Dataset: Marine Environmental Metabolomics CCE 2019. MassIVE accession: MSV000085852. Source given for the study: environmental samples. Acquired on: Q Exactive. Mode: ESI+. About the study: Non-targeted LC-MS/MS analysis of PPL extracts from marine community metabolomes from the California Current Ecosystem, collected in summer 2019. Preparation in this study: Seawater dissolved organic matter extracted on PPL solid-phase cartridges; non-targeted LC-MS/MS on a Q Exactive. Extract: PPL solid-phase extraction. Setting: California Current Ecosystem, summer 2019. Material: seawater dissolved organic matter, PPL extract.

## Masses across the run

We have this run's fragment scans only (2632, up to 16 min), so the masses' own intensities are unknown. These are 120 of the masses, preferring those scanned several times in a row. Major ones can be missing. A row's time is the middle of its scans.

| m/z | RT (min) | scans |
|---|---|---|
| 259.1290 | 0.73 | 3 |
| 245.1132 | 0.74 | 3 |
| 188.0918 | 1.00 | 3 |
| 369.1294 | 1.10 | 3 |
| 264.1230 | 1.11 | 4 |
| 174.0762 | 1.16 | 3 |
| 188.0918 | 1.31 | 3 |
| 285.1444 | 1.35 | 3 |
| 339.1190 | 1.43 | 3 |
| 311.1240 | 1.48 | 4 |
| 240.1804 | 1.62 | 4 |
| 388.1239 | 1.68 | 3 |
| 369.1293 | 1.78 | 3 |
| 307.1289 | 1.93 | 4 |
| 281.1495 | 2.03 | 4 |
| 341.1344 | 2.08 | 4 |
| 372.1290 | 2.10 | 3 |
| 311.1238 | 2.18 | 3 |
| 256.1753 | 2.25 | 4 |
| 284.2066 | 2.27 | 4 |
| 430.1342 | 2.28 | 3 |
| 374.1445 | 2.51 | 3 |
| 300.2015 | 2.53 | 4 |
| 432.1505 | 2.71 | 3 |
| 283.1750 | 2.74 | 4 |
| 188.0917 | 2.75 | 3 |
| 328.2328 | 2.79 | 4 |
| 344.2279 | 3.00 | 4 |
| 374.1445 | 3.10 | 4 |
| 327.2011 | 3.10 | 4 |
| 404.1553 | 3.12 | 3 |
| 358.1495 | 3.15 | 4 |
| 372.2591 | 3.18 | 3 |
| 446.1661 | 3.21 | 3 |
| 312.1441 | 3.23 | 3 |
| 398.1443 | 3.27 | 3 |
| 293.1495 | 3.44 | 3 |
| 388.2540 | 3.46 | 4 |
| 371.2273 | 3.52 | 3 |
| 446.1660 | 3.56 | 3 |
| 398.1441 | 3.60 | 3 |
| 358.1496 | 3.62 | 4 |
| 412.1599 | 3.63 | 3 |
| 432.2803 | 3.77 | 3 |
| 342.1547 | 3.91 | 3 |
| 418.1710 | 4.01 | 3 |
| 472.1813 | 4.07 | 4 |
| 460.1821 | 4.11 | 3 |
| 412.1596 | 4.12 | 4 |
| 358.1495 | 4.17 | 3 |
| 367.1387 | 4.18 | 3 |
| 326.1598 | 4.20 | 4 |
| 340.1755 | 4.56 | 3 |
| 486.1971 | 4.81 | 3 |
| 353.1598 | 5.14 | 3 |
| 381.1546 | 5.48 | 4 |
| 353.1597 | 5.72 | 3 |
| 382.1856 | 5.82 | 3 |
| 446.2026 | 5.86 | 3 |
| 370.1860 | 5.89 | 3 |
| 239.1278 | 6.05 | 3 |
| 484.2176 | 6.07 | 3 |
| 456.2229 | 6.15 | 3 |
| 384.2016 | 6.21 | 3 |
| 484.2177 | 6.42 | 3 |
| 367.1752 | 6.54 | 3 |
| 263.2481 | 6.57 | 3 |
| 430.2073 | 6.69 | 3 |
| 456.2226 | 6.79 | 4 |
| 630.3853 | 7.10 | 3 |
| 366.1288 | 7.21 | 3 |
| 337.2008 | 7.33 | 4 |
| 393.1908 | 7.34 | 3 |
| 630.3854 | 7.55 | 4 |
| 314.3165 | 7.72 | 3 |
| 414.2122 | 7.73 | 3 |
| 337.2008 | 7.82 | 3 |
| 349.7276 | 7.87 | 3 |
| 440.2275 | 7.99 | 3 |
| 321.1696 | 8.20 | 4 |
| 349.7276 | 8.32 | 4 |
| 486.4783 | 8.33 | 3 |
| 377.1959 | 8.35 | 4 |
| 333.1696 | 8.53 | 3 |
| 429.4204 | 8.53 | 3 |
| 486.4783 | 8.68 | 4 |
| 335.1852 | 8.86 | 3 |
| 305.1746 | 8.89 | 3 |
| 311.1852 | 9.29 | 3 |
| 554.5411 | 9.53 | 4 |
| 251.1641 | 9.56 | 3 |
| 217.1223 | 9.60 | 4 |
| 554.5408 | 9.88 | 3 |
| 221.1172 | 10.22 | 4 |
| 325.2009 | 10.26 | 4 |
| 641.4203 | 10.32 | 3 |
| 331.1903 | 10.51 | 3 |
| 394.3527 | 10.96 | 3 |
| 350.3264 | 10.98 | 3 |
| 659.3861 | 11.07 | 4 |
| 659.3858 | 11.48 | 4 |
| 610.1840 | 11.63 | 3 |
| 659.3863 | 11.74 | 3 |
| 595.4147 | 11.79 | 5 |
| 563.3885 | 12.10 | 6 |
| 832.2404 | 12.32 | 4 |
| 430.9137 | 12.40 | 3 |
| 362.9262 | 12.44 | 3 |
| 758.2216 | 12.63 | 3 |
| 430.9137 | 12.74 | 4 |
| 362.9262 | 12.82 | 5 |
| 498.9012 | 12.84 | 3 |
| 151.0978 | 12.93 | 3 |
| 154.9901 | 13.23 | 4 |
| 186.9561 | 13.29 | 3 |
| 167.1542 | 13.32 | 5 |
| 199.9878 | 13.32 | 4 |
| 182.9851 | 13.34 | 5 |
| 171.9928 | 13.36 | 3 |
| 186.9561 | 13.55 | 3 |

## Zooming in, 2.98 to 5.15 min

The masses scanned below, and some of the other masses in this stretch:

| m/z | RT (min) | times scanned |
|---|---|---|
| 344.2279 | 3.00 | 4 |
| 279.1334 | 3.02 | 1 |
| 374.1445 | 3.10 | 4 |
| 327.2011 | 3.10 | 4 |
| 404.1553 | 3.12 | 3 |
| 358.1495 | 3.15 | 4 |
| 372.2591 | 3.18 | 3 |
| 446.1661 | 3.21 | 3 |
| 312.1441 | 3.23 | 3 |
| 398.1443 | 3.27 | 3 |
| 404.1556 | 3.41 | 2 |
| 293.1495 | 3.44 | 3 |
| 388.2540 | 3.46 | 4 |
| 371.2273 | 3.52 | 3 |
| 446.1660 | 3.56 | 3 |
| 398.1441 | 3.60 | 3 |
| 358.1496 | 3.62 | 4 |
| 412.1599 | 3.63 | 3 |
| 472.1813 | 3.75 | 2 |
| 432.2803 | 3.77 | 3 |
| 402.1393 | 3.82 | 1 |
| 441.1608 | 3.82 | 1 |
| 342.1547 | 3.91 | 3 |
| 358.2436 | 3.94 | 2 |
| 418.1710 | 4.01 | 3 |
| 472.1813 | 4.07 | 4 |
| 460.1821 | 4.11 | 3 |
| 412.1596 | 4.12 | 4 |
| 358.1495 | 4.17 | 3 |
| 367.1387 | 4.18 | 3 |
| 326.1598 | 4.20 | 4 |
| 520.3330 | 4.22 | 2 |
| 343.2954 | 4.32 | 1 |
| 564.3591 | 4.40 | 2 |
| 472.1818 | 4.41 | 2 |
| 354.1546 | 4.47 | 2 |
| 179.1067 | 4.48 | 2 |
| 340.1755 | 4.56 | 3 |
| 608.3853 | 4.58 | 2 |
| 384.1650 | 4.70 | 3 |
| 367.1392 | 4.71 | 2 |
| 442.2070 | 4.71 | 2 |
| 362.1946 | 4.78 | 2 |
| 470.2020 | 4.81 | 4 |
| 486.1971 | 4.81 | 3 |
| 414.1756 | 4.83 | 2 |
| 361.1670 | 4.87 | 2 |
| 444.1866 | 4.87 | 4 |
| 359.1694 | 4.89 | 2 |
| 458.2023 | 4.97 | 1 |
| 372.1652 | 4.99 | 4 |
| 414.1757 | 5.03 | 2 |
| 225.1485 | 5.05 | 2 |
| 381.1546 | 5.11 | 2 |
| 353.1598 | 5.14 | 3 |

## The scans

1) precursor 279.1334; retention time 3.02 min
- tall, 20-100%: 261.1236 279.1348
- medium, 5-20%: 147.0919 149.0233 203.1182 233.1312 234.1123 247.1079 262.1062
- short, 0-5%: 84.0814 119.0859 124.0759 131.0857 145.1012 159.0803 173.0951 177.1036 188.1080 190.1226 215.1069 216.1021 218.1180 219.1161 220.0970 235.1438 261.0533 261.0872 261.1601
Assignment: C14H19N2O4+; most likely C14H18N2O4 as [M+H]+. No structure assigned. (p = 0.77).
Peak formulas, by exact mass:
- 84.0814: C5H10N+
- 119.0859: C9H11+
- 124.0759: C7H10NO+
- 131.0857: C10H11+
- 145.1012: C11H13+
- 147.0919: C9H11N2+
- 149.0233: C8H5O3+
- 159.0803: C11H11O+
- 177.1036: C10H13N2O+
- 188.1080: C12H14NO+ loss of C2H5NO3
- 190.1226: C12H16NO+ loss of C2H3NO3
- 203.1182: C12H15N2O+ loss of C2H4O3
- 216.1021: C13H14NO2+ loss of CH5NO2
- 218.1180: C13H16NO2+ loss of CH3NO2
- 220.0970: C12H14NO3+ loss of C2H5NO
- 234.1123: C13H16NO3+ loss of CH3NO
- 247.1079: C13H15N2O3+ loss of CH4O
- 261.1236: C14H17N2O3+ loss of H2O
- 279.1348: C14H19N2O4+ precursor

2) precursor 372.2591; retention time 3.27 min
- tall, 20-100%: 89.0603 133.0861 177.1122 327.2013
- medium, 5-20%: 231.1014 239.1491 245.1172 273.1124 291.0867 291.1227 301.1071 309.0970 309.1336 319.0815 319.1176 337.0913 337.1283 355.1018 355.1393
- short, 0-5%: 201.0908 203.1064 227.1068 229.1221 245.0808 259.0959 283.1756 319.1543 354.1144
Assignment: C16H38NO8+; most likely C16H34O8 as [M+NH4]+. No structure assigned. (p = 0.94).
Peak formulas, by exact mass:
- 89.0603: C4H9O2+
- 177.1122: C8H17O4+
- 203.1064: C13H15O2+
- 239.1491: C10H23O6+
- 283.1756: C12H27O7+ loss of C4H11NO
Candidates for C16H34O8 [M+NH4]+, with the chance of each:
- CCOCCOCCOCCOCCOCCOCCOCCO: 0.20
- not listed: 0.80

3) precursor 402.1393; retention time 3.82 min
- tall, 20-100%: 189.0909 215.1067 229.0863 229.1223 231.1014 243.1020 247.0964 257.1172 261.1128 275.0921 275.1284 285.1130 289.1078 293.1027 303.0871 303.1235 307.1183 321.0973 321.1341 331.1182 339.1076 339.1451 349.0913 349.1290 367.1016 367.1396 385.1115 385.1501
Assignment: C17H24NO10+; most likely C17H20O10 as [M+NH4]+. No structure assigned. (p = 0.93).
Peak formulas, by exact mass:
- 189.0909: C12H13O2+
- 215.1067: C14H15O2+
- 229.0863: C14H13O3+
- 229.1223: C15H17O2+
- 231.1014: C14H15O3+
- 243.1020: C15H15O3+
- 247.0964: C14H15O4+
- 257.1172: C16H17O3+
- 261.1128: C15H17O4+
- 275.0921: C15H15O5+
- 275.1284: C16H19O4+
- 289.1078: C16H17O5+
- 293.1027: C15H17O6+
- 303.0871: C16H15O6+
- 307.1183: C16H19O6+ loss of CH5NO4
- 321.0973: C16H17O7+
- 339.1076: C16H19O8+ loss of CH5NO2

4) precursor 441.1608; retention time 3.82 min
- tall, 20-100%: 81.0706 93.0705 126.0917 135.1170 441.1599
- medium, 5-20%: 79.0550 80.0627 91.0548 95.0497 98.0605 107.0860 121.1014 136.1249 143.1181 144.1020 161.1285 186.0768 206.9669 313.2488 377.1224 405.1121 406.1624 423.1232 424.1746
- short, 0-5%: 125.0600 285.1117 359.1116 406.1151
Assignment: Low-mass fragments fit 161.1285 C7H17N2O2+, 144.1020 C7H14NO2+, 143.1181 C7H15N2O+, 135.1170 C10H15+, 126.0917 C7H12NO+, 121.1014 C9H13+, 107.0860 C8H11+, 98.0605 C5H8NO+, 95.0497 C6H7O+, 93.0705 C7H9+, 91.0548 C7H7+, 81.0706 C6H9+.

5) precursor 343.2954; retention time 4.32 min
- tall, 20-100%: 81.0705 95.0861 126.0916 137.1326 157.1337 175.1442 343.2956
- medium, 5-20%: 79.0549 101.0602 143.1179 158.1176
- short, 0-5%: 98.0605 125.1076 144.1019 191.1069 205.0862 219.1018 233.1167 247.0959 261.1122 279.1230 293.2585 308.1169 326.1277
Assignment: Ion formula C19H39N2O3+; adduct and structure open. (p = 0.99).
Peak formulas, by exact mass:
- 79.0549: C6H7+
- 81.0705: C6H9+
- 95.0861: C7H11+
- 101.0602: C5H9O2+
- 125.1076: C7H13N2+
- 126.0916: C7H12NO+
- 137.1326: C10H17+
- 143.1179: C7H15N2O+
- 157.1337: C8H17N2O+
- 158.1176: C8H16NO2+
- 175.1442: C8H19N2O2+
- 343.2956: C19H39N2O3+ precursor

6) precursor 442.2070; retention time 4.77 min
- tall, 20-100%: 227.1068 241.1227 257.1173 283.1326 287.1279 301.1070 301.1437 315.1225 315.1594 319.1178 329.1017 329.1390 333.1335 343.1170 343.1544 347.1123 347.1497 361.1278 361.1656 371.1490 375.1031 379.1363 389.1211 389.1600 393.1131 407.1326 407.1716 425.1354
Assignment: C21H32NO9+; most likely C21H28O9 as [M+NH4]+. No structure assigned.

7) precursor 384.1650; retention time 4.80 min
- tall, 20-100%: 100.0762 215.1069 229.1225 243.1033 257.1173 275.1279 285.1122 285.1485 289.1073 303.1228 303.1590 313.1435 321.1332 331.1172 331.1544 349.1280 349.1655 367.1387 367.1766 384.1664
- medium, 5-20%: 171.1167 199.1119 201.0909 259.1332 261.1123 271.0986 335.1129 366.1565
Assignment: Ion formula C18H26NO8+; adduct and structure open. (p = 1.00).
Peak formulas, by exact mass:
- 171.1167: C13H15+
- 199.1119: C14H15O+
- 201.0909: C13H13O2+
- 215.1069: C14H15O2+
- 229.1225: C15H17O2+
- 243.1033: C15H15O3+
- 257.1173: C16H17O3+
- 259.1332: C16H19O3+
- 261.1123: C15H17O4+
- 275.1279: C16H19O4+
- 285.1122: C17H17O4+
- 289.1073: C16H17O5+
- 303.1228: C17H19O5+
- 321.1332: C17H21O6+ loss of CH5NO2
- 335.1129: C17H19O7+
- 366.1565: C18H24NO7+ loss of H2O
- 384.1664: C18H26NO8+ precursor

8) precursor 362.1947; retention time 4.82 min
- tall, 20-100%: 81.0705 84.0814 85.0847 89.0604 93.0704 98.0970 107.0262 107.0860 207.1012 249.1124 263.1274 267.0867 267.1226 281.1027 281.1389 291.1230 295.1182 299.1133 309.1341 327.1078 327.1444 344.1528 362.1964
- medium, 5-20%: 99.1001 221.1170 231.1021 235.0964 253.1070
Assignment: Ion formula C14H33ClNO7+; adduct and structure open. This scan alone may not settle the call.

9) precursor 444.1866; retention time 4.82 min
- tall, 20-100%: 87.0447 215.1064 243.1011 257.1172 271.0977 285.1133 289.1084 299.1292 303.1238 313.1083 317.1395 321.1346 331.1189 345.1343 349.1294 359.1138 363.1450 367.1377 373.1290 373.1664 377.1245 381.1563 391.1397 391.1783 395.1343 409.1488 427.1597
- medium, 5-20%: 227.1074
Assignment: C20H30NO10+; most likely C20H26O10 as [M+NH4]+. No structure assigned. (p = 0.99).
Peak formulas, by exact mass:
- 87.0447: C4H7O2+
- 215.1064: C14H15O2+
- 227.1074: C15H15O2+
- 285.1133: C17H17O4+
- 299.1292: C18H19O4+
- 303.1238: C17H19O5+
- 313.1083: C18H17O5+
- 317.1395: C18H21O5+
- 321.1346: C17H21O6+
- 331.1189: C18H19O6+
- 345.1343: C19H21O6+
- 349.1294: C18H21O7+
- 359.1138: C19H19O7+
- 363.1450: C19H23O7+
- 373.1290: C20H21O7+
- 377.1245: C19H21O8+
- 381.1563: C19H25O8+ loss of CH5NO2
- 391.1397: C20H23O8+ loss of 2 H2O + NH3
- 395.1343: C19H23O9+

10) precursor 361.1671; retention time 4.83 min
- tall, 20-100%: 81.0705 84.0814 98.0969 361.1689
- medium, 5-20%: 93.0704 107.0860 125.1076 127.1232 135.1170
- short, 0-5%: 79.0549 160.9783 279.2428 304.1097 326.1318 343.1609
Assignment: Low-mass fragments fit 135.1170 C10H15+, 127.1232 C7H15N2+, 125.1076 C7H13N2+, 107.0860 C8H11+, 98.0969 C6H12N+, 93.0704 C7H9+, 84.0814 C5H10N+, 81.0705 C6H9+, 79.0549 C6H7+. Often a marker: 84.0814 (lysine or pipecolate immonium); isomers are possible. Tentative formulas, best first: C20H26ClN2O2+, score 0.35.

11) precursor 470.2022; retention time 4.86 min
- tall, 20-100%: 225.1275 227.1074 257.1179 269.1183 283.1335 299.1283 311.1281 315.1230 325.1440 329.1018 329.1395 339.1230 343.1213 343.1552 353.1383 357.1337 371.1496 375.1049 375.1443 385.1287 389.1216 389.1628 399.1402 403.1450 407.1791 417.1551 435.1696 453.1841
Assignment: Ion formula C22H32NO10+; adduct and structure open.

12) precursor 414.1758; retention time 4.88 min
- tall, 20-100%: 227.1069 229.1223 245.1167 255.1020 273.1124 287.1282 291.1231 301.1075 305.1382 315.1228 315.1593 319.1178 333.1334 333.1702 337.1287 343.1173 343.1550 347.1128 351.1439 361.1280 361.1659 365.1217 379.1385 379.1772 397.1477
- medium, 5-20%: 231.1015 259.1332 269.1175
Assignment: C19H28NO9+; most likely C19H24O9 as [M+NH4]+. No structure assigned. (p = 0.97).
Peak formulas, by exact mass:
- 227.1069: C15H15O2+
- 229.1223: C15H17O2+
- 231.1015: C14H15O3+
- 255.1020: C16H15O3+
- 259.1332: C16H19O3+
- 269.1175: C17H17O3+
- 273.1124: C16H17O4+
- 287.1282: C17H19O4+
- 291.1231: C16H19O5+
- 301.1075: C17H17O5+
- 315.1228: C18H19O5+
- 319.1178: C17H19O6+
- 333.1334: C18H21O6+
- 337.1287: C17H21O7+ loss of C2H7NO2
- 347.1128: C18H19O7+
- 351.1439: C18H23O7+ loss of CH5NO2

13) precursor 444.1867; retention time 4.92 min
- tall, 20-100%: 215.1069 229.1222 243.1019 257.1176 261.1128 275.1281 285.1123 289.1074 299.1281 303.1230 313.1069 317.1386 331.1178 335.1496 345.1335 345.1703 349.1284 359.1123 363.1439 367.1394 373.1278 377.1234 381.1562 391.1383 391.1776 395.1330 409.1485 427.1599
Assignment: C20H30NO10+; most likely C20H26O10 as [M+NH4]+. No structure assigned. (p = 0.99).
Peak formulas, by exact mass:
- 215.1069: C14H15O2+
- 229.1222: C15H17O2+
- 243.1019: C15H15O3+
- 261.1128: C15H17O4+
- 275.1281: C16H19O4+
- 285.1123: C17H17O4+
- 299.1281: C18H19O4+
- 303.1230: C17H19O5+
- 317.1386: C18H21O5+
- 331.1178: C18H19O6+
- 335.1496: C18H23O6+
- 345.1335: C19H21O6+
- 349.1284: C18H21O7+
- 363.1439: C19H23O7+
- 367.1394: C18H23O8+ loss of C2H7NO2
- 377.1234: C19H21O8+
- 381.1562: C19H25O8+ loss of CH5NO2

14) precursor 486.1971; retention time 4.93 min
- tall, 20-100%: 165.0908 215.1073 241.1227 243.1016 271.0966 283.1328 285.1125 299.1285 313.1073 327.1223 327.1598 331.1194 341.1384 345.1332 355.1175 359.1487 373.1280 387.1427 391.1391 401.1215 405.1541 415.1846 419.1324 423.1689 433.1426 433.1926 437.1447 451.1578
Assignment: Ion formula C22H32NO11+; adduct and structure open.

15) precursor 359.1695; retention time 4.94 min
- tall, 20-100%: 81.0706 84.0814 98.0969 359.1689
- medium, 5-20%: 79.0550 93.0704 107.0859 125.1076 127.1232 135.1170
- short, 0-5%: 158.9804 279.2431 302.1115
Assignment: Low-mass fragments fit 135.1170 C10H15+, 127.1232 C7H15N2+, 125.1076 C7H13N2+, 107.0859 C8H11+, 98.0969 C6H12N+, 93.0704 C7H9+, 84.0814 C5H10N+, 81.0706 C6H9+. Often a marker: 84.0814 (lysine or pipecolate immonium); isomers are possible.

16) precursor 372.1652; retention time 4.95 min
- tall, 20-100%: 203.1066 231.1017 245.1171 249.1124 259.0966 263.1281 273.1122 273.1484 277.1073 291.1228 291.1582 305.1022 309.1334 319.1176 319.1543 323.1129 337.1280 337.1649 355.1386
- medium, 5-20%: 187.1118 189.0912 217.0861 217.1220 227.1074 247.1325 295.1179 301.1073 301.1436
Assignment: C17H26NO8+; most likely C17H22O8 as [M+NH4]+. No structure assigned. (p = 0.98).
Peak formulas, by exact mass:
- 187.1118: C13H15O+
- 189.0912: C12H13O2+
- 203.1066: C13H15O2+
- 217.1220: C14H17O2+
- 227.1074: C15H15O2+
- 231.1017: C14H15O3+
- 245.1171: C15H17O3+
- 249.1124: C14H17O4+
- 259.0966: C15H15O4+
- 263.1281: C15H19O4+
- 273.1122: C16H17O4+
- 277.1073: C15H17O5+
- 291.1228: C16H19O5+
- 295.1179: C15H19O6+ loss of C2H7NO2
- 301.1073: C17H17O5+
- 305.1022: C16H17O6+
- 309.1334: C16H21O6+ loss of CH5NO2
- 323.1129: C16H19O7+

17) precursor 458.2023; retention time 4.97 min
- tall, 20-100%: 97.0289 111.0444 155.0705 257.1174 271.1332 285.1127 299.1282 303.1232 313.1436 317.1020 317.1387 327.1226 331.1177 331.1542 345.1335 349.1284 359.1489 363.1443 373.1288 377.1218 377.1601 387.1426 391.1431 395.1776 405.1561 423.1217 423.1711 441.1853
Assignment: C21H32NO10+; most likely C21H28O10 as [M+NH4]+. No structure assigned. (p = 0.96).
Peak formulas, by exact mass:
- 97.0289: C5H5O2+
- 111.0444: C6H7O2+
- 155.0705: C8H11O3+
- 299.1282: C18H19O4+
- 313.1436: C19H21O4+
- 317.1387: C18H21O5+
- 331.1177: C18H19O6+
- 331.1542: C19H23O5+
- 345.1335: C19H21O6+
- 349.1284: C18H21O7+
- 363.1443: C19H23O7+
- 373.1288: C20H21O7+
- 377.1601: C20H25O7+
- 405.1561: C21H25O8+ loss of 2 H2O + NH3

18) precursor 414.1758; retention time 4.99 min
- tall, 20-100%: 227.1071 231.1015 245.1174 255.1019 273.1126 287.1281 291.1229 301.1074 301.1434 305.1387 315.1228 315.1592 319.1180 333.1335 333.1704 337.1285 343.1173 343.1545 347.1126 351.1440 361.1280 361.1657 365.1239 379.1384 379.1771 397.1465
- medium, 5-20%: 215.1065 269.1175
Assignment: C19H28NO9+; most likely C19H24O9 as [M+NH4]+. No structure assigned. (p = 0.97).
Peak formulas, by exact mass:
- 215.1065: C14H15O2+
- 227.1071: C15H15O2+
- 231.1015: C14H15O3+
- 245.1174: C15H17O3+
- 255.1019: C16H15O3+
- 269.1175: C17H17O3+
- 273.1126: C16H17O4+
- 287.1281: C17H19O4+
- 291.1229: C16H19O5+
- 301.1074: C17H17O5+
- 301.1434: C18H21O4+
- 305.1387: C17H21O5+
- 315.1228: C18H19O5+
- 319.1180: C17H19O6+
- 333.1335: C18H21O6+
- 337.1285: C17H21O7+ loss of C2H7NO2
- 347.1126: C18H19O7+
- 351.1440: C18H23O7+ loss of CH5NO2
- 365.1239: C18H21O8+

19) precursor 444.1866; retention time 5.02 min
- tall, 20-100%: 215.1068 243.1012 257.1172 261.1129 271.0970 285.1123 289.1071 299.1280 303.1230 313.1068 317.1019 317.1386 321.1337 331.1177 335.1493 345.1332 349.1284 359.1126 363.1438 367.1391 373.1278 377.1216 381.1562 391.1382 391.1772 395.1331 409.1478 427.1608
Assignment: C20H30NO10+; most likely C20H26O10 as [M+NH4]+. No structure assigned.

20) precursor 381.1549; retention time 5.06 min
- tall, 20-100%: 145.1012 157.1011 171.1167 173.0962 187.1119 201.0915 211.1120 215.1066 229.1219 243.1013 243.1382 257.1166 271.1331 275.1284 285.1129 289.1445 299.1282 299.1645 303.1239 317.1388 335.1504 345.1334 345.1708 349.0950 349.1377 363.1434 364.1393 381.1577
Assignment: Tentative composition C19H25O8+. (p = 0.84).
Peak formulas, by exact mass:
- 145.1012: C11H13+
- 157.1011: C12H13+
- 171.1167: C13H15+
- 173.0962: C12H13O+
- 187.1119: C13H15O+
- 201.0915: C13H13O2+
- 211.1120: C15H15O+
- 215.1066: C14H15O2+
- 243.1382: C16H19O2+
- 271.1331: C17H19O3+
- 275.1284: C16H19O4+
- 285.1129: C17H17O4+
- 289.1445: C17H21O4+ loss of C2H4O4
- 299.1282: C18H19O4+
- 303.1239: C17H19O5+ loss of C2H6O3
- 317.1388: C18H21O5+ loss of CH2O2 + H2O
- 335.1504: C18H23O6+ loss of CH2O2
- 345.1334: C19H21O6+ loss of 2 H2O
- 381.1577: C19H25O8+ precursor

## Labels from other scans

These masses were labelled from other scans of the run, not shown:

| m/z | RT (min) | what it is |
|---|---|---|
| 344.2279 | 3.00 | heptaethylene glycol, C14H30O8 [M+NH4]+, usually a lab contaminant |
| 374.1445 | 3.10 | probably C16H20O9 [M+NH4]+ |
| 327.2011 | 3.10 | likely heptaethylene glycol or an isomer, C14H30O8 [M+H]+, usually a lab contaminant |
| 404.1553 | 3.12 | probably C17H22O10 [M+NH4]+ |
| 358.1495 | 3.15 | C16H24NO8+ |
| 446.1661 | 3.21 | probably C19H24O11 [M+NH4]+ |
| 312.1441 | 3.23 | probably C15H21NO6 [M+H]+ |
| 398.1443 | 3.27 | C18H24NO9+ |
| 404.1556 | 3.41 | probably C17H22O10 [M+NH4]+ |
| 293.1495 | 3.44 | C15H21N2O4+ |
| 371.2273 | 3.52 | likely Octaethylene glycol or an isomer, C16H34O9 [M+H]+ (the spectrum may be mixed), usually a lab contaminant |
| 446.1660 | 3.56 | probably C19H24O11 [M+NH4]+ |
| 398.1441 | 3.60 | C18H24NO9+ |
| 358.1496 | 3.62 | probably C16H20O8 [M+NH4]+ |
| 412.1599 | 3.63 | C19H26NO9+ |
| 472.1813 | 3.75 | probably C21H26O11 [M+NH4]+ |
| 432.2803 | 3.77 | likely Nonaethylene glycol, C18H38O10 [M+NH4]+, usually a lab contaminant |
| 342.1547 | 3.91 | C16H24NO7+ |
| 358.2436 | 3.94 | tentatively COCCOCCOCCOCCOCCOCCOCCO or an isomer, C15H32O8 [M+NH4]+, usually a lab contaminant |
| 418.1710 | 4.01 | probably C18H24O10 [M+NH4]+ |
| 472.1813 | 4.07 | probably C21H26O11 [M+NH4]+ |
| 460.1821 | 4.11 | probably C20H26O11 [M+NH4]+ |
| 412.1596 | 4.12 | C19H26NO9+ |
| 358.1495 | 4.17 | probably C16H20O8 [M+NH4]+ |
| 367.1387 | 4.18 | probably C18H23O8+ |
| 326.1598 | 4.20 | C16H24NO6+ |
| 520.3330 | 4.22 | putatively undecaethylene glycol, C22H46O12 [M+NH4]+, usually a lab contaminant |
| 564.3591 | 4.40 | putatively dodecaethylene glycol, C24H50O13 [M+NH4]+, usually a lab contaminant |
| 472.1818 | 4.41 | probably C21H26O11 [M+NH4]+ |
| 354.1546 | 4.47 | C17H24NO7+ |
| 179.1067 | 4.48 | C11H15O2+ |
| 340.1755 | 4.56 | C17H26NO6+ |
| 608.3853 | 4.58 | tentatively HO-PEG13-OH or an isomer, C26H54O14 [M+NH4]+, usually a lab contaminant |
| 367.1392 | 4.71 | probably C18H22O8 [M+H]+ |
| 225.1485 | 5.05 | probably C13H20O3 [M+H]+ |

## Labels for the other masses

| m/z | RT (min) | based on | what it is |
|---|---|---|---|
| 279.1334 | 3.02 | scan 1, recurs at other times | probably C14H18N2O4 [M+H]+ (perhaps background, or a peak's tail) |
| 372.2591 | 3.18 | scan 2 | probably C16H34O8 [M+NH4]+ |
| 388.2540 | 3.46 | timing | probably [M+NH4]+ of the molecule that gives 371.2273 (likely Octaethylene glycol or an isomer), usually a lab contaminant |
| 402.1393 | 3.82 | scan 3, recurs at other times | probably C17H20O10 [M+NH4]+ (perhaps background, or a peak's tail) |
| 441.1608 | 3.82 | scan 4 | no label |
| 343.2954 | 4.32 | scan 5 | C19H39N2O3+ |
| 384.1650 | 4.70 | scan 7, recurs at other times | C18H26NO8+ (perhaps background, or a peak's tail) |
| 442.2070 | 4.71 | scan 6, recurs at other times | probably C21H28O9 [M+NH4]+ (perhaps background, or a peak's tail) |
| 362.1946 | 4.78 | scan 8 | probably C14H33ClNO7+, in a PEG-type series, so probably a contaminant |
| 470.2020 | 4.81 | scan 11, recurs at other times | probably C22H32NO10+ (perhaps background, or a peak's tail) |
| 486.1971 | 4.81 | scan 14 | probably C22H32NO11+ |
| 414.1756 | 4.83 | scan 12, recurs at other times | probably C19H24O9 [M+NH4]+ (perhaps background, or a peak's tail) |
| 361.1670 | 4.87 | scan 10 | no label |
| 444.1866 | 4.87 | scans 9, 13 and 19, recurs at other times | probably C20H26O10 [M+NH4]+ (perhaps background, or a peak's tail) |
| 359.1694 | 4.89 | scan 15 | no label |
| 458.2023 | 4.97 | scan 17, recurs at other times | probably C21H28O10 [M+NH4]+ (perhaps background, or a peak's tail) |
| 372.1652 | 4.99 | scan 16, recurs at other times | probably C17H22O8 [M+NH4]+ (perhaps background, or a peak's tail) |
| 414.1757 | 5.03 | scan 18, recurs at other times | probably C19H24O9 [M+NH4]+ (perhaps background, or a peak's tail) |
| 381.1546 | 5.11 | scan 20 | tentatively C19H25O8+ |
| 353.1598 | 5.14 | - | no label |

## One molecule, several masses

- At 3.52 min, 2 masses probably come from one molecule, likely Octaethylene glycol or an isomer (C16H34O9), usually a lab contaminant: 371.2273 [M+H]+ and 388.2540 [M+NH4]+.